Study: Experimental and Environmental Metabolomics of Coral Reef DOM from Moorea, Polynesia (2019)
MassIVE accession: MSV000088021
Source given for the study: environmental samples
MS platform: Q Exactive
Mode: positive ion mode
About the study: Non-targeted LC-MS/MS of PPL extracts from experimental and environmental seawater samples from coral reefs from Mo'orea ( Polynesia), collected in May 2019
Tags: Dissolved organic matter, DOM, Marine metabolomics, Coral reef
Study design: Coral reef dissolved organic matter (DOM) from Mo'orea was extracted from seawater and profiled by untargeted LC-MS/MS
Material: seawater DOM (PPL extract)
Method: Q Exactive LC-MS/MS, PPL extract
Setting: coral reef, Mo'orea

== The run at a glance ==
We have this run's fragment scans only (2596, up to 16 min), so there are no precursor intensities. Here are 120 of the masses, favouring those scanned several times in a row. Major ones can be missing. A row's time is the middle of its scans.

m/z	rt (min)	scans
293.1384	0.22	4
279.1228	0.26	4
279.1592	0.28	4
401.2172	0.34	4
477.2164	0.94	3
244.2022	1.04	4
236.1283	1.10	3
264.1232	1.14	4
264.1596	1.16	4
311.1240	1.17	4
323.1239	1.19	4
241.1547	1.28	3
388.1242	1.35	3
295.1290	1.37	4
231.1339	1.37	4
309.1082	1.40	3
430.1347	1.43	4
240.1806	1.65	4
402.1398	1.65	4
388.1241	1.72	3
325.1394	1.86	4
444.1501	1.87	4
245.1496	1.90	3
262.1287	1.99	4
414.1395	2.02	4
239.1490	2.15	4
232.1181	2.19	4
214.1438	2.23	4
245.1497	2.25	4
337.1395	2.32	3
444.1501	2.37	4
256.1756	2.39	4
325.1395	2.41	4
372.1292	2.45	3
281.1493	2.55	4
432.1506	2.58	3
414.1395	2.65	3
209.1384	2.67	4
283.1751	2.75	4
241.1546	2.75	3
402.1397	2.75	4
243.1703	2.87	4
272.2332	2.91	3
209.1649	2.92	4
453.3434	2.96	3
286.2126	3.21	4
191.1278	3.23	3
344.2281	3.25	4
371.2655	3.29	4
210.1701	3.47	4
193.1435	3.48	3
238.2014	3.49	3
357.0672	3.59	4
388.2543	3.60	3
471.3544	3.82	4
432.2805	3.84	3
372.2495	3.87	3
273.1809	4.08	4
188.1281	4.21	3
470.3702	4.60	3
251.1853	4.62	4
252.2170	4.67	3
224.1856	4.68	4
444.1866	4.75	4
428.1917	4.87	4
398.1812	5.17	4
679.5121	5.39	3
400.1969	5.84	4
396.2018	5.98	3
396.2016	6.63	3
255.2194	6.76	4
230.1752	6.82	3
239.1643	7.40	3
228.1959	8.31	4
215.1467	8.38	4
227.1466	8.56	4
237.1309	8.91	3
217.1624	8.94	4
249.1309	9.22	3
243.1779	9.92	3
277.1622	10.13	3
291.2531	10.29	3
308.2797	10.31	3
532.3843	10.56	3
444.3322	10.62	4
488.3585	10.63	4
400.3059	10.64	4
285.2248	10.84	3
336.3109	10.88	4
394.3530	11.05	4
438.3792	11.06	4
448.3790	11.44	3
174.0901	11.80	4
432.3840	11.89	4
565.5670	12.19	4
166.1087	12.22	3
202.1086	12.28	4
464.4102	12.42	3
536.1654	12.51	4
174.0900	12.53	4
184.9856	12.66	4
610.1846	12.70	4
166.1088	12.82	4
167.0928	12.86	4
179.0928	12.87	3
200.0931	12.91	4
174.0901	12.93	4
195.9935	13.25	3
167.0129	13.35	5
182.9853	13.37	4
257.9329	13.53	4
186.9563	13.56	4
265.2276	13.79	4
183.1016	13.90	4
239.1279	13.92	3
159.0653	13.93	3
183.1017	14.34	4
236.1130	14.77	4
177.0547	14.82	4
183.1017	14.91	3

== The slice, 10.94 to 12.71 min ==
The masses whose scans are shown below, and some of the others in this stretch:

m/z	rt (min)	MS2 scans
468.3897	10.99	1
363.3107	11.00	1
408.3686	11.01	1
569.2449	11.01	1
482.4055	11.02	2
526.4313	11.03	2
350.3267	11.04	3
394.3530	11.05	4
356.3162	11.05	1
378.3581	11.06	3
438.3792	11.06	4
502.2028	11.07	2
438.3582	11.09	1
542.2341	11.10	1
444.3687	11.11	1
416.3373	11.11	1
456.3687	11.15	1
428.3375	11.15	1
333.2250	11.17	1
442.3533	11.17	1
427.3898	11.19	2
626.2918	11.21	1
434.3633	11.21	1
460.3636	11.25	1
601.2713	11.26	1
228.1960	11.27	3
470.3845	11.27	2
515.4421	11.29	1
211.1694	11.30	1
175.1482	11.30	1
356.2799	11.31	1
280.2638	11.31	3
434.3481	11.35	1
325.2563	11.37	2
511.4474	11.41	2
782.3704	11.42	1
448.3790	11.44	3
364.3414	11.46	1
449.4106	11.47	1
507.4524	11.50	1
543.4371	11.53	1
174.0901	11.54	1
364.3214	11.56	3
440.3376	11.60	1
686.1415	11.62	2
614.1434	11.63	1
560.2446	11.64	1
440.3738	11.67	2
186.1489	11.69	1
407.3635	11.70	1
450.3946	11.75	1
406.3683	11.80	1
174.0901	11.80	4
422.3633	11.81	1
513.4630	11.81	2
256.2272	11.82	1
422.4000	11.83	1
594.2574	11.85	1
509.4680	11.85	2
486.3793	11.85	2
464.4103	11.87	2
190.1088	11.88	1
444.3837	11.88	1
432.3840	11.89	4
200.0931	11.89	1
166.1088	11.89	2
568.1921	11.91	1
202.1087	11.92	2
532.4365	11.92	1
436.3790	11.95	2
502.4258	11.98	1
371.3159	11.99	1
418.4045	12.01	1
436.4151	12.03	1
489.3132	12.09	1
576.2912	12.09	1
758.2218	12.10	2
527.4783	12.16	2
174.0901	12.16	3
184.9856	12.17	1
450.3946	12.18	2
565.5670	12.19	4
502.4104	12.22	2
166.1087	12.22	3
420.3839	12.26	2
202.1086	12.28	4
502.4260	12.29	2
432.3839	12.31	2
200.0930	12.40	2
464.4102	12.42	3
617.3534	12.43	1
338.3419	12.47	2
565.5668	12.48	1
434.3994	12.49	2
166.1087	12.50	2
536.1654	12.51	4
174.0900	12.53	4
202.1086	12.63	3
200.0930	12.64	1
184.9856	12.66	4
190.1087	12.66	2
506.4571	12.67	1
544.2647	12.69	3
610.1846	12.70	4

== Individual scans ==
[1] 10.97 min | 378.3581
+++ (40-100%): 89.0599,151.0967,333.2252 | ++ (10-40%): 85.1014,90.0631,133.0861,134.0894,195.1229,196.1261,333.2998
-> Tentatively 2-[2-(2-pentadecoxyethoxy)ethoxy]ethanol, CCCCCCCCCCCCCCCOCCOCCOCCO or a related isomer (C21H44O4, [M+NH4]+). Estimated probability 0.51.
Annotated peaks:
  85.1014 C6H13+
  151.0967 C6H15O4+
  333.2998 C19H41O4+
Candidates for C21H44O4 [M+NH4]+, with the chance of each:
  0.23 2-[2-(2-pentadecoxyethoxy)ethoxy]ethanol, CCCCCCCCCCCCCCCOCCOCCOCCO
  0.77 none of these

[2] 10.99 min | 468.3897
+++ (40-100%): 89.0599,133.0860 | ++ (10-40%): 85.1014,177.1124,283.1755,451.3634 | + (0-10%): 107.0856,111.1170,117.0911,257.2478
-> Likely formula C24H50O7 ([M+NH4]+, ion C24H54NO7+). Estimated probability 0.81.
Annotated peaks:
  85.1014 C6H13+
  117.0911 C6H13O2+
  257.2478 C16H33O2+
  283.1755 C12H27O7+
  451.3634 C24H51O7+
Candidates for C24H50O7 [M+NH4]+, with the chance of each:
  0.38 Hexaethylene glycol monododecyl ether, CCCCCCCCCCCCOCCOCCOCCOCCOCCOCCO
  0.05 CCCCCCCCCCC(C)OCCOCCOCCOCCOCCOCCO (in silico)
  0.57 none of these

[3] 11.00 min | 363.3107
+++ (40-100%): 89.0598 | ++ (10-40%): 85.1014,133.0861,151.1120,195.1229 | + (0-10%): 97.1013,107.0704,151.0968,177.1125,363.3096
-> Tentatively 3,6,9,12-Tetraoxatetracosan-1-ol, CCCCCCCCCCCCOCCOCCOCCOCCO or a related isomer (C20H42O5, [M+H]+). Estimated probability 0.58.
Annotated peaks:
  85.1014 C6H13+
  107.0704 C4H11O3+
  151.0968 C6H15O4+
  151.1120 C10H15O+
  195.1229 C8H19O5+
  363.3096 C20H43O5+ (precursor)
Candidates for C20H42O5 [M+H]+, with the chance of each:
  0.30 3,6,9,12-Tetraoxatetracosan-1-ol, CCCCCCCCCCCCOCCOCCOCCOCCO
  0.03 2-[2-[2-[2-(3-methylundecoxy)ethoxy]ethoxy]ethoxy]ethanol, CCCCCCCCC(C)CCOCCOCCOCCOCCO
  0.67 none of these

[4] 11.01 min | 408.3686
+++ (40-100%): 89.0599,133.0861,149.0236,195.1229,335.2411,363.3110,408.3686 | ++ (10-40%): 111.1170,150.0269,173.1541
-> Tentatively 2-[2-[2-(2-tetradecoxyethoxy)ethoxy]ethoxy]ethanol, CCCCCCCCCCCCCCOCCOCCOCCOCCO or a related isomer (C22H46O5, [M+NH4]+). Estimated probability 0.50.
Annotated peaks:
  111.1170 C8H15+
  173.1541 C10H21O2+
  195.1229 C8H19O5+
  363.3110 C20H43O5+
  408.3686 C22H50NO5+ (precursor)
Candidates for C22H46O5 [M+NH4]+, with the chance of each:
  0.30 2-[2-[2-(2-tetradecoxyethoxy)ethoxy]ethoxy]ethanol, CCCCCCCCCCCCCCOCCOCCOCCOCCO
  0.70 none of these

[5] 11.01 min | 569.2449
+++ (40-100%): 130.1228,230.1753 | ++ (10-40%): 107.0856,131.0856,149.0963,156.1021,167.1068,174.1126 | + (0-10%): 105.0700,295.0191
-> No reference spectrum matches. No confident formula. Low-mass fragments fit 174.1126 C8H16NO3+, 167.1068 C10H15O2+, 156.1021 C8H14NO2+, 149.0963 C10H13O+, 131.0856 C10H11+, 130.1228 C7H16NO+, 107.0856 C8H11+.

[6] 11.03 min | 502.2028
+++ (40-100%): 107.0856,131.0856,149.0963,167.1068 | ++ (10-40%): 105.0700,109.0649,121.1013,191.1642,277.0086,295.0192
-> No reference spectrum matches. No confident formula. Low-mass fragments fit 167.1068 C10H15O2+, 149.0963 C10H13O+, 131.0856 C10H11+, 121.1013 C9H13+, 109.0649 C7H9O+, 107.0856 C8H11+, 105.0700 C8H9+.

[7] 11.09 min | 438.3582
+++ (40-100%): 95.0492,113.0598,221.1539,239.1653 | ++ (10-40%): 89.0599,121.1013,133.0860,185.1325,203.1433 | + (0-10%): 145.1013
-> Best ion formula, uncertain: C26H48NO4+. Estimated probability 0.66.
Annotated peaks:
  95.0492 C6H7O+
  113.0598 C6H9O2+
  121.1013 C9H13+
  145.1013 C11H13+
  185.1325 C14H17+
  203.1433 C14H19O+
  221.1539 C14H21O2+

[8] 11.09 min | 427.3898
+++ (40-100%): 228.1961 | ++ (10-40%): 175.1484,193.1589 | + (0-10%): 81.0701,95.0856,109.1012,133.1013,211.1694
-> Best ion formula, uncertain: C25H51N2O3+. Another ion of the same compound would help confirm this. Estimated probability 0.73.
Annotated peaks:
  95.0856 C7H11+
  109.1012 C8H13+
  175.1484 C13H19+
  193.1589 C13H21O+
  211.1694 C13H23O2+
  228.1961 C13H26NO2+

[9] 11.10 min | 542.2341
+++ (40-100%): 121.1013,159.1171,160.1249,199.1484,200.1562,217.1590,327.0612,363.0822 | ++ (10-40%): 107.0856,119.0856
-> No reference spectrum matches. No confident formula. Low-mass fragments fit 159.1171 C12H15+, 121.1013 C9H13+, 119.0856 C9H11+, 107.0856 C8H11+.

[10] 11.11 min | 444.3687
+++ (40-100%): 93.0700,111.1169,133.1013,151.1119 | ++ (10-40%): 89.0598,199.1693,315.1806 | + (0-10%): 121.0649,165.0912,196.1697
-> Likely formula C25H46O5 ([M+NH4]+, ion C25H50NO5+). This scan alone may not settle the call. Estimated probability 0.82.
Annotated peaks:
  93.0700 C7H9+
  111.1169 C8H15+
  121.0649 C8H9O+
  133.1013 C10H13+
  151.1119 C10H15O+
  165.0912 C10H13O2+
  196.1697 C12H22NO+
  199.1693 C12H23O2+

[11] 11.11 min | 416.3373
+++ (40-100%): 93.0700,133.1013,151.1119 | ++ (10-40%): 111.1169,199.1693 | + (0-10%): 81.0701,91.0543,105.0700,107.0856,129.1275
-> The ion is C23H46NO5+. This scan alone may not settle the call. Estimated probability 0.97.
Annotated peaks:
  81.0701 C6H9+
  91.0543 C7H7+
  93.0700 C7H9+
  105.0700 C8H9+
  111.1169 C8H15+
  129.1275 C8H17O+
  133.1013 C10H13+
  151.1119 C10H15O+
  199.1693 C12H23O2+

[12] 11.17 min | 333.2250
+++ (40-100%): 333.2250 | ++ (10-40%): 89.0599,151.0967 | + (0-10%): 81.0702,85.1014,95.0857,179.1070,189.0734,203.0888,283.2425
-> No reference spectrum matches. No confident formula. Low-mass fragments fit 151.0967 C6H15O4+, 95.0857 C7H11+, 89.0599 C4H9O2+, 85.1014 C6H13+, 81.0702 C6H9+. Often a marker: 89.0599 (polyethylene glycol unit); isomers are possible.

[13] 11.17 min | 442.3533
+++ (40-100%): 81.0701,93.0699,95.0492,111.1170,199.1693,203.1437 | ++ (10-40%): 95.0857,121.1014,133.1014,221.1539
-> Best ion formula, uncertain: C25H48NO5+. This scan alone may not settle the call. Estimated probability 0.84.
Annotated peaks:
  81.0701 C6H9+
  93.0699 C7H9+
  95.0492 C6H7O+
  95.0857 C7H11+
  111.1170 C8H15+
  121.1014 C9H13+
  133.1014 C10H13+
  199.1693 C12H23O2+
  203.1437 C14H19O+
  221.1539 C14H21O2+

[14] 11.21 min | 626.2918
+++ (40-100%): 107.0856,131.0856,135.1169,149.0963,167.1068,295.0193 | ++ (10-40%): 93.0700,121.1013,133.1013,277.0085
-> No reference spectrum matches. Ranked ion formulas (unconfirmed): C29H44N3O12+ 0.25. Low-mass fragments fit 167.1068 C10H15O2+, 149.0963 C10H13O+, 135.1169 C10H15+, 133.1013 C10H13+, 131.0856 C10H11+, 121.1013 C9H13+, 107.0856 C8H11+, 93.0700 C7H9+.

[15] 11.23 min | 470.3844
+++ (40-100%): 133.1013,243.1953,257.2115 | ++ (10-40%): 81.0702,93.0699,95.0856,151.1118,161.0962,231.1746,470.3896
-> Best ion formula, uncertain: C27H52NO5+. This scan alone may not settle the call. Estimated probability 0.88.
Annotated peaks:
  81.0702 C6H9+
  93.0699 C7H9+
  95.0856 C7H11+
  133.1013 C10H13+
  151.1118 C10H15O+
  161.0962 C11H13O+
  231.1746 C16H23O+
  243.1953 C14H27O3+
  257.2115 C15H29O3+
  470.3896 C27H52NO5+ (precursor)

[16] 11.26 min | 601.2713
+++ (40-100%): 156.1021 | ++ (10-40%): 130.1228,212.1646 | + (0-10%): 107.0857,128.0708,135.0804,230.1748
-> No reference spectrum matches. Ranked ion formulas (unconfirmed): C26H41N4O12+ 0.40. Low-mass fragments fit 156.1021 C8H14NO2+, 130.1228 C7H16NO+, 128.0708 C6H10NO2+.

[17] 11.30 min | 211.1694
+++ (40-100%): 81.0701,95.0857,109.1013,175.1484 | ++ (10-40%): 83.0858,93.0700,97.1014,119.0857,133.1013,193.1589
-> Probably FA 13:1;O, C13H24O3, as [M+H-H2O]+. Estimated probability 0.72.
Annotated peaks:
  81.0701 C6H9+
  83.0858 C6H11+
  93.0700 C7H9+
  95.0857 C7H11+
  97.1014 C7H13+
  109.1013 C8H13+
  133.1013 C10H13+
  175.1484 C13H19+
  193.1589 C13H21O+

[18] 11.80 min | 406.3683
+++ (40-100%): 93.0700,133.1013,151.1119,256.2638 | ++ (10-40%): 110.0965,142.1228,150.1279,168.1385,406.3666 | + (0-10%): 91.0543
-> The ion is C26H48NO2+. Estimated probability 0.96.
Annotated peaks:
  91.0543 C7H7+
  93.0700 C7H9+
  110.0965 C7H12N+
  133.1013 C10H13+
  142.1228 C8H16NO+
  150.1279 C10H16N+
  151.1119 C10H15O+
  168.1385 C10H18NO+
  256.2638 C16H34NO+
  406.3666 C26H48NO2+ (precursor)

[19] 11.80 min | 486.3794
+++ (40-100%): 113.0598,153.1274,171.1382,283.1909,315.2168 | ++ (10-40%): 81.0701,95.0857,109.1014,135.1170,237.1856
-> The ion is C27H52NO6+. Estimated probability 0.91.
Annotated peaks:
  81.0701 C6H9+
  95.0857 C7H11+
  109.1014 C8H13+
  113.0598 C6H9O2+
  135.1170 C10H15+
  153.1274 C10H17O+
  171.1382 C10H19O2+
  237.1856 C15H25O2+
  283.1909 C16H27O4+
  315.2168 C17H31O5+

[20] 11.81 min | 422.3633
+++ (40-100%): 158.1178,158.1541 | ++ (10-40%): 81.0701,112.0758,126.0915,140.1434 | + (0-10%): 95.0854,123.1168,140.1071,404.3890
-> Likely formula C26H47NO3 ([M+H]+, ion C26H48NO3+). Estimated probability 0.86.
Annotated peaks:
  81.0701 C6H9+
  95.0854 C7H11+
  112.0758 C6H10NO+
  123.1168 C9H15+
  126.0915 C7H12NO+
  140.1071 C8H14NO+
  140.1434 C9H18N+
  158.1178 C8H16NO2+
  158.1541 C9H20NO+

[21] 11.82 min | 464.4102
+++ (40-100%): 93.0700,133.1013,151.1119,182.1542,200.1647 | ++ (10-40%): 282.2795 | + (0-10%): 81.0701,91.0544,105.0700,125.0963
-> Likely formula C29H53NO3 ([M+H]+, ion C29H54NO3+). Estimated probability 0.86.
Annotated peaks:
  81.0701 C6H9+
  91.0544 C7H7+
  93.0700 C7H9+
  105.0700 C8H9+
  125.0963 C8H13O+
  133.1013 C10H13+
  151.1119 C10H15O+
  182.1542 C11H20NO+
  200.1647 C11H22NO2+
  282.2795 C18H36NO+

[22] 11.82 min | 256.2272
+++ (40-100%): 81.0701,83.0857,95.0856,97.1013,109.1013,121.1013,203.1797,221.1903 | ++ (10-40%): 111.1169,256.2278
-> The ion is C15H30NO2+. Estimated probability 0.99.
Annotated peaks:
  81.0701 C6H9+
  83.0857 C6H11+
  95.0856 C7H11+
  97.1013 C7H13+
  109.1013 C8H13+
  111.1169 C8H15+
  121.1013 C9H13+
  203.1797 C15H23+
  221.1903 C15H25O+
  256.2278 C15H30NO2+ (precursor)

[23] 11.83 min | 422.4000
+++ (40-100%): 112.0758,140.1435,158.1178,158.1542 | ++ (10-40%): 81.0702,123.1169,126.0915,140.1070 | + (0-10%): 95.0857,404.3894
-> The ion is C27H52NO2+. Estimated probability 1.00.
Annotated peaks:
  81.0702 C6H9+
  95.0857 C7H11+
  112.0758 C6H10NO+
  123.1169 C9H15+
  126.0915 C7H12NO+
  140.1070 C8H14NO+
  140.1435 C9H18N+
  158.1178 C8H16NO2+
  158.1542 C9H20NO+
  404.3894 C27H50NO+

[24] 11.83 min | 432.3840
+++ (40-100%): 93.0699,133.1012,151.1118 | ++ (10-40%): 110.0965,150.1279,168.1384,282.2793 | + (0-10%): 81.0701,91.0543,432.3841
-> The ion is C28H50NO2+. Estimated probability 0.95.
Annotated peaks:
  81.0701 C6H9+
  91.0543 C7H7+
  93.0699 C7H9+
  110.0965 C7H12N+
  133.1012 C10H13+
  150.1279 C10H16N+
  151.1118 C10H15O+
  168.1384 C10H18NO+
  282.2793 C18H36NO+
  432.3841 C28H50NO2+ (precursor)

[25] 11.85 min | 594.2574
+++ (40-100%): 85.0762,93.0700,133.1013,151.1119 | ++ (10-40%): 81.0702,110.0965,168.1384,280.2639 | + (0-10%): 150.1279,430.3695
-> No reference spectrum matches. No confident formula. Low-mass fragments fit 168.1384 C10H18NO+, 151.1119 C10H15O+, 150.1279 C10H16N+, 133.1013 C10H13+, 110.0965 C7H12N+, 93.0700 C7H9+, 85.0762 C4H9N2+, 81.0702 C6H9+.

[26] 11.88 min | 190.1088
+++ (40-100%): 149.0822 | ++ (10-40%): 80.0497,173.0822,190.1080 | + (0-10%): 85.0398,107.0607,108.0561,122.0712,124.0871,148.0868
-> The ion is C9H12N5+. Estimated probability 0.99.
Annotated peaks:
  80.0497 C5H6N+
  107.0607 C6H7N2+
  108.0561 C5H6N3+
  122.0712 C6H8N3+
  124.0871 C6H10N3+
  148.0868 C8H10N3+
  149.0822 C7H9N4+
  173.0822 C9H9N4+
  190.1080 C9H12N5+ (precursor)

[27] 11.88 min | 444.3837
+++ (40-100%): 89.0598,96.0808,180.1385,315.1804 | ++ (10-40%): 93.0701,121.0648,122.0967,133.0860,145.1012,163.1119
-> Best ion formula, uncertain: C29H50NO2+. Estimated probability 0.72.
Annotated peaks:
  93.0701 C7H9+
  96.0808 C6H10N+
  121.0648 C8H9O+
  122.0967 C8H12N+
  145.1012 C11H13+
  163.1119 C11H15O+
  180.1385 C11H18NO+

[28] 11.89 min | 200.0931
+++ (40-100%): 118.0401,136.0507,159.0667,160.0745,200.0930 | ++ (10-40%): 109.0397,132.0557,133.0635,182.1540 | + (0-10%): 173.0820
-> The ion is C10H10N5+. Estimated probability 0.93.
Annotated peaks:
  118.0401 C6H4N3+
  132.0557 C7H6N3+
  133.0635 C7H7N3+•
  159.0667 C8H7N4+
  160.0745 C8H8N4+•
  173.0820 C9H9N4+
  200.0930 C10H10N5+ (precursor)

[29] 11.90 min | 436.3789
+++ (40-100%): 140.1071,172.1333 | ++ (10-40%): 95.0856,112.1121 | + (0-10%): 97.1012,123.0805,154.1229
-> The ion is C27H50NO3+. Estimated probability 1.00.
Annotated peaks:
  95.0856 C7H11+
  97.1012 C7H13+
  112.1121 C7H14N+
  140.1071 C8H14NO+
  172.1333 C9H18NO2+

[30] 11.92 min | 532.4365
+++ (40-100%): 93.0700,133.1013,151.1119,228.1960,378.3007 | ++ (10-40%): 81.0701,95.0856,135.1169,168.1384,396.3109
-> The ion is C33H58NO4+. Estimated probability 0.98.
Annotated peaks:
  81.0701 C6H9+
  93.0700 C7H9+
  95.0856 C7H11+
  133.1013 C10H13+
  135.1169 C10H15+
  151.1119 C10H15O+
  168.1384 C10H18NO+
  228.1960 C13H26NO2+
  378.3007 C23H40NO3+
  396.3109 C23H42NO4+

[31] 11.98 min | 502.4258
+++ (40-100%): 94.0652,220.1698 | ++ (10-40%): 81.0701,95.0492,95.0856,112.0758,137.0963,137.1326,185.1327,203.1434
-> The ion is C32H56NO3+. Estimated probability 0.94.
Annotated peaks:
  81.0701 C6H9+
  94.0652 C6H8N+
  95.0492 C6H7O+
  95.0856 C7H11+
  112.0758 C6H10NO+
  137.0963 C9H13O+
  137.1326 C10H17+
  185.1327 C14H17+
  203.1434 C14H19O+
  220.1698 C14H22NO+

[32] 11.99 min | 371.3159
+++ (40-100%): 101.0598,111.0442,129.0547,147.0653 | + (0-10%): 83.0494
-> Tentative: Di(2-ethylhexyl) adipate (C22H42O4, [M+H]+), CCCCC(CC)COC(=O)CCCCC(=O)OCC(CC)CCCC, or a close isomer.
Annotated peaks:
  101.0598 C5H9O2+
  111.0442 C6H7O2+
  129.0547 C6H9O3+
  147.0653 C6H11O4+

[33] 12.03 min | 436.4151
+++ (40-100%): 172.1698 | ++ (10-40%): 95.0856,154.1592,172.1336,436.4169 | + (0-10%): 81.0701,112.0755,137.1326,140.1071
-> The ion is C28H54NO2+. Estimated probability 0.97.
Annotated peaks:
  81.0701 C6H9+
  95.0856 C7H11+
  112.0755 C6H10NO+
  140.1071 C8H14NO+
  154.1592 C10H20N+
  172.1336 C9H18NO2+
  172.1698 C10H22NO+
  436.4169 C28H54NO2+ (precursor)

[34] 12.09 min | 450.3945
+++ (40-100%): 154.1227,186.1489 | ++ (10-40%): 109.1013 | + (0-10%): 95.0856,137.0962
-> The ion is C28H52NO3+. Estimated probability 1.00. Likely class: Fatty Acyls.
Annotated peaks:
  109.1013 C8H13+
  154.1227 C9H16NO+
  186.1489 C10H20NO2+

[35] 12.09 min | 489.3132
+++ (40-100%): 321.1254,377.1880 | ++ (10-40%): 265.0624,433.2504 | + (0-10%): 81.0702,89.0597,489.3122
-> Likely formula C29H45O4P ([M+H]+, ion C29H46O4P+). Estimated probability 0.93. Likely class: Organic phosphoric acids and derivatives.
Annotated peaks:
  265.0624 C13H14O4P+
  321.1254 C17H22O4P+
  377.1880 C21H30O4P+
  433.2504 C25H38O4P+
  489.3122 C29H46O4P+ (precursor)

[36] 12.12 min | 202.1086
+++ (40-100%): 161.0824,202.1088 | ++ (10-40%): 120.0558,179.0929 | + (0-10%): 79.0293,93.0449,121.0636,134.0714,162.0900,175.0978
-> The ion is C10H12N5+. Estimated probability 0.99.
Annotated peaks:
  79.0293 C4H3N2+
  93.0449 C5H5N2+
  120.0558 C6H6N3+
  134.0714 C7H8N3+
  161.0824 C8H9N4+
  175.0978 C9H11N4+
  202.1088 C10H12N5+ (precursor)

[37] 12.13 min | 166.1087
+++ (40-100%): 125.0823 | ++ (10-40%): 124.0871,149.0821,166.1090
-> The ion is C7H12N5+. Estimated probability 1.00.
Annotated peaks:
  124.0871 C6H10N3+
  125.0823 C5H9N4+
  149.0821 C7H9N4+
  166.1090 C7H12N5+ (precursor)

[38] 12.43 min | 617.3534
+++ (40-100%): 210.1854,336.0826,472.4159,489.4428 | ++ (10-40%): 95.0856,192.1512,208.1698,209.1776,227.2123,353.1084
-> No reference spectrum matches. No confident formula. Low-mass fragments fit 95.0856 C7H11+.

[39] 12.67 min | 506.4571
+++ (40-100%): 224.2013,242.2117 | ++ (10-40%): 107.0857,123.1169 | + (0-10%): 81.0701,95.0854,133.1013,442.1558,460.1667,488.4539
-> Likely formula C32H59NO3 ([M+H]+, ion C32H60NO3+). Estimated probability 0.86. Likely class: Fatty Acyls.
Annotated peaks:
  81.0701 C6H9+
  95.0854 C7H11+
  107.0857 C8H11+
  123.1169 C9H15+
  133.1013 C10H13+
  224.2013 C14H26NO+
  242.2117 C14H28NO2+

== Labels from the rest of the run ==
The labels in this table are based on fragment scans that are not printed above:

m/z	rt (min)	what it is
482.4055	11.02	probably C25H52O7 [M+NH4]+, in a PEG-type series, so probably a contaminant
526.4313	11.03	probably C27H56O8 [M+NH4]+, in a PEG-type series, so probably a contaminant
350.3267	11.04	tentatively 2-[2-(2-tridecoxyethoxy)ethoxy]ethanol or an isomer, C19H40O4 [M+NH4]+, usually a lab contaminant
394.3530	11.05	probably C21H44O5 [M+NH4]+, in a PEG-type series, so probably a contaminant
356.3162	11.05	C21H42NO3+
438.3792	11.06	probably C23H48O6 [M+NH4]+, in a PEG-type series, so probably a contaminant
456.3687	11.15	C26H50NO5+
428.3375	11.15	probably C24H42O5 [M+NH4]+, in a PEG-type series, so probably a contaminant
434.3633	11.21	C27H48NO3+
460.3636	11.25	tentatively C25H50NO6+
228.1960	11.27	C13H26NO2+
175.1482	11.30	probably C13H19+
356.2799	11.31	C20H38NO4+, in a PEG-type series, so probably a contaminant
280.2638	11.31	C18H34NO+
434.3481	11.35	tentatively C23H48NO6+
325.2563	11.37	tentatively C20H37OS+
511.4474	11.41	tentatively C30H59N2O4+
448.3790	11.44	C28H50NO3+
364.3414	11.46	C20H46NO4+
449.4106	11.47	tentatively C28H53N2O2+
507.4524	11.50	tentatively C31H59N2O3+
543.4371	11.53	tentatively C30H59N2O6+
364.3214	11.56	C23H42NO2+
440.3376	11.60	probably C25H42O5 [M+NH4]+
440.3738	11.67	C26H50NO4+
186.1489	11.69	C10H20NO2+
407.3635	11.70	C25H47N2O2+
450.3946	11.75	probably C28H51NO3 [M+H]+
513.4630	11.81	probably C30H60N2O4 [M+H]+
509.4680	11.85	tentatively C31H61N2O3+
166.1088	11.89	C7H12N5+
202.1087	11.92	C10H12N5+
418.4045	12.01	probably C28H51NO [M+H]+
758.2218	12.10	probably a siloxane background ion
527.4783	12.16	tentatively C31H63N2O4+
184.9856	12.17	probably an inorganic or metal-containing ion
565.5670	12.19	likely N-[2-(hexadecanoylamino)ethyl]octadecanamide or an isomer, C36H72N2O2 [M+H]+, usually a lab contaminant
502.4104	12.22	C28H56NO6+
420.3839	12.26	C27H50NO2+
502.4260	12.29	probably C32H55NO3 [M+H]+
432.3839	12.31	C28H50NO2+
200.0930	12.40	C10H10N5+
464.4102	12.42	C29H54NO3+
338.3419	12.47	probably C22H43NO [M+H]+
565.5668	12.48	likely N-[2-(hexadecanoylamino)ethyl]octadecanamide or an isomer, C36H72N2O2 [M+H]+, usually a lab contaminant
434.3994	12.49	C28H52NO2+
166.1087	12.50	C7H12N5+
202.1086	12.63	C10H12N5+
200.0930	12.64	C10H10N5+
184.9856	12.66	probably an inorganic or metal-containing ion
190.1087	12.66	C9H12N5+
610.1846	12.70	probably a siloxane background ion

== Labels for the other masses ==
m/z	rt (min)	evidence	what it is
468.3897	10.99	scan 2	probably C24H50O7 [M+NH4]+
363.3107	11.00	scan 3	tentatively 3,6,9,12-Tetraoxatetracosan-1-ol or an isomer, C20H42O5 [M+H]+, usually a lab contaminant
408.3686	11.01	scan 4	tentatively 2-[2-[2-(2-tetradecoxyethoxy)ethoxy]ethoxy]ethanol or an isomer, C22H46O5 [M+NH4]+, usually a lab contaminant
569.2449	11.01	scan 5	not assigned
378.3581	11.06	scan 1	tentatively 2-[2-(2-pentadecoxyethoxy)ethoxy]ethanol or an isomer, C21H44O4 [M+NH4]+, usually a lab contaminant
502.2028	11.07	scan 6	not assigned
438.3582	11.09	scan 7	tentatively C26H48NO4+
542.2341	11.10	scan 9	not assigned
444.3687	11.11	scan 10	probably C25H46O5 [M+NH4]+
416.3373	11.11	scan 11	probably C23H46NO5+
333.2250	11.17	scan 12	not assigned
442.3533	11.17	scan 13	tentatively C25H48NO5+
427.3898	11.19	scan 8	tentatively C25H51N2O3+
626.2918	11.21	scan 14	not assigned
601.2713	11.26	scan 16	not assigned
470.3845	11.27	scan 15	tentatively C27H52NO5+
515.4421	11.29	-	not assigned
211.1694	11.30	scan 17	likely FA 13:1;O, C13H24O3 [M+H-H2O]+
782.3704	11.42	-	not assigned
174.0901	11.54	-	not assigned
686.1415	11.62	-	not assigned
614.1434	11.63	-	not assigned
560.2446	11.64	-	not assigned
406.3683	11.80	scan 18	C26H48NO2+
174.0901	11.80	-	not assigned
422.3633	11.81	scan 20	probably C26H47NO3 [M+H]+
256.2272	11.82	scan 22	C15H30NO2+
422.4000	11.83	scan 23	C27H52NO2+
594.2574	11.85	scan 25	not assigned
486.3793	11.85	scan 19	C27H52NO6+
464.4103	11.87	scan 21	probably C29H53NO3 [M+H]+
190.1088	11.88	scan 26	C9H12N5+
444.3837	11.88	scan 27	tentatively C29H50NO2+
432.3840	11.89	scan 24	C28H50NO2+
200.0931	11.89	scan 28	C10H10N5+
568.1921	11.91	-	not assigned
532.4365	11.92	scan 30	C33H58NO4+
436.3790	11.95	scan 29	C27H50NO3+
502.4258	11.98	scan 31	C32H56NO3+
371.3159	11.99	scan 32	tentatively Di(2-ethylhexyl) adipate or an isomer, C22H42O4 [M+H]+, usually a lab contaminant
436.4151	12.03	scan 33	C28H54NO2+
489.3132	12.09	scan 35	probably C29H45O4P [M+H]+
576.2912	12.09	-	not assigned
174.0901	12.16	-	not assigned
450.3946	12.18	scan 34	C28H52NO3+
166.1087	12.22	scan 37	C7H12N5+
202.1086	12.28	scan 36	C10H12N5+
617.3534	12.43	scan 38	not assigned
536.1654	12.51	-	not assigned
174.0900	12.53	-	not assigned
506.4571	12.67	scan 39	probably C32H59NO3 [M+H]+
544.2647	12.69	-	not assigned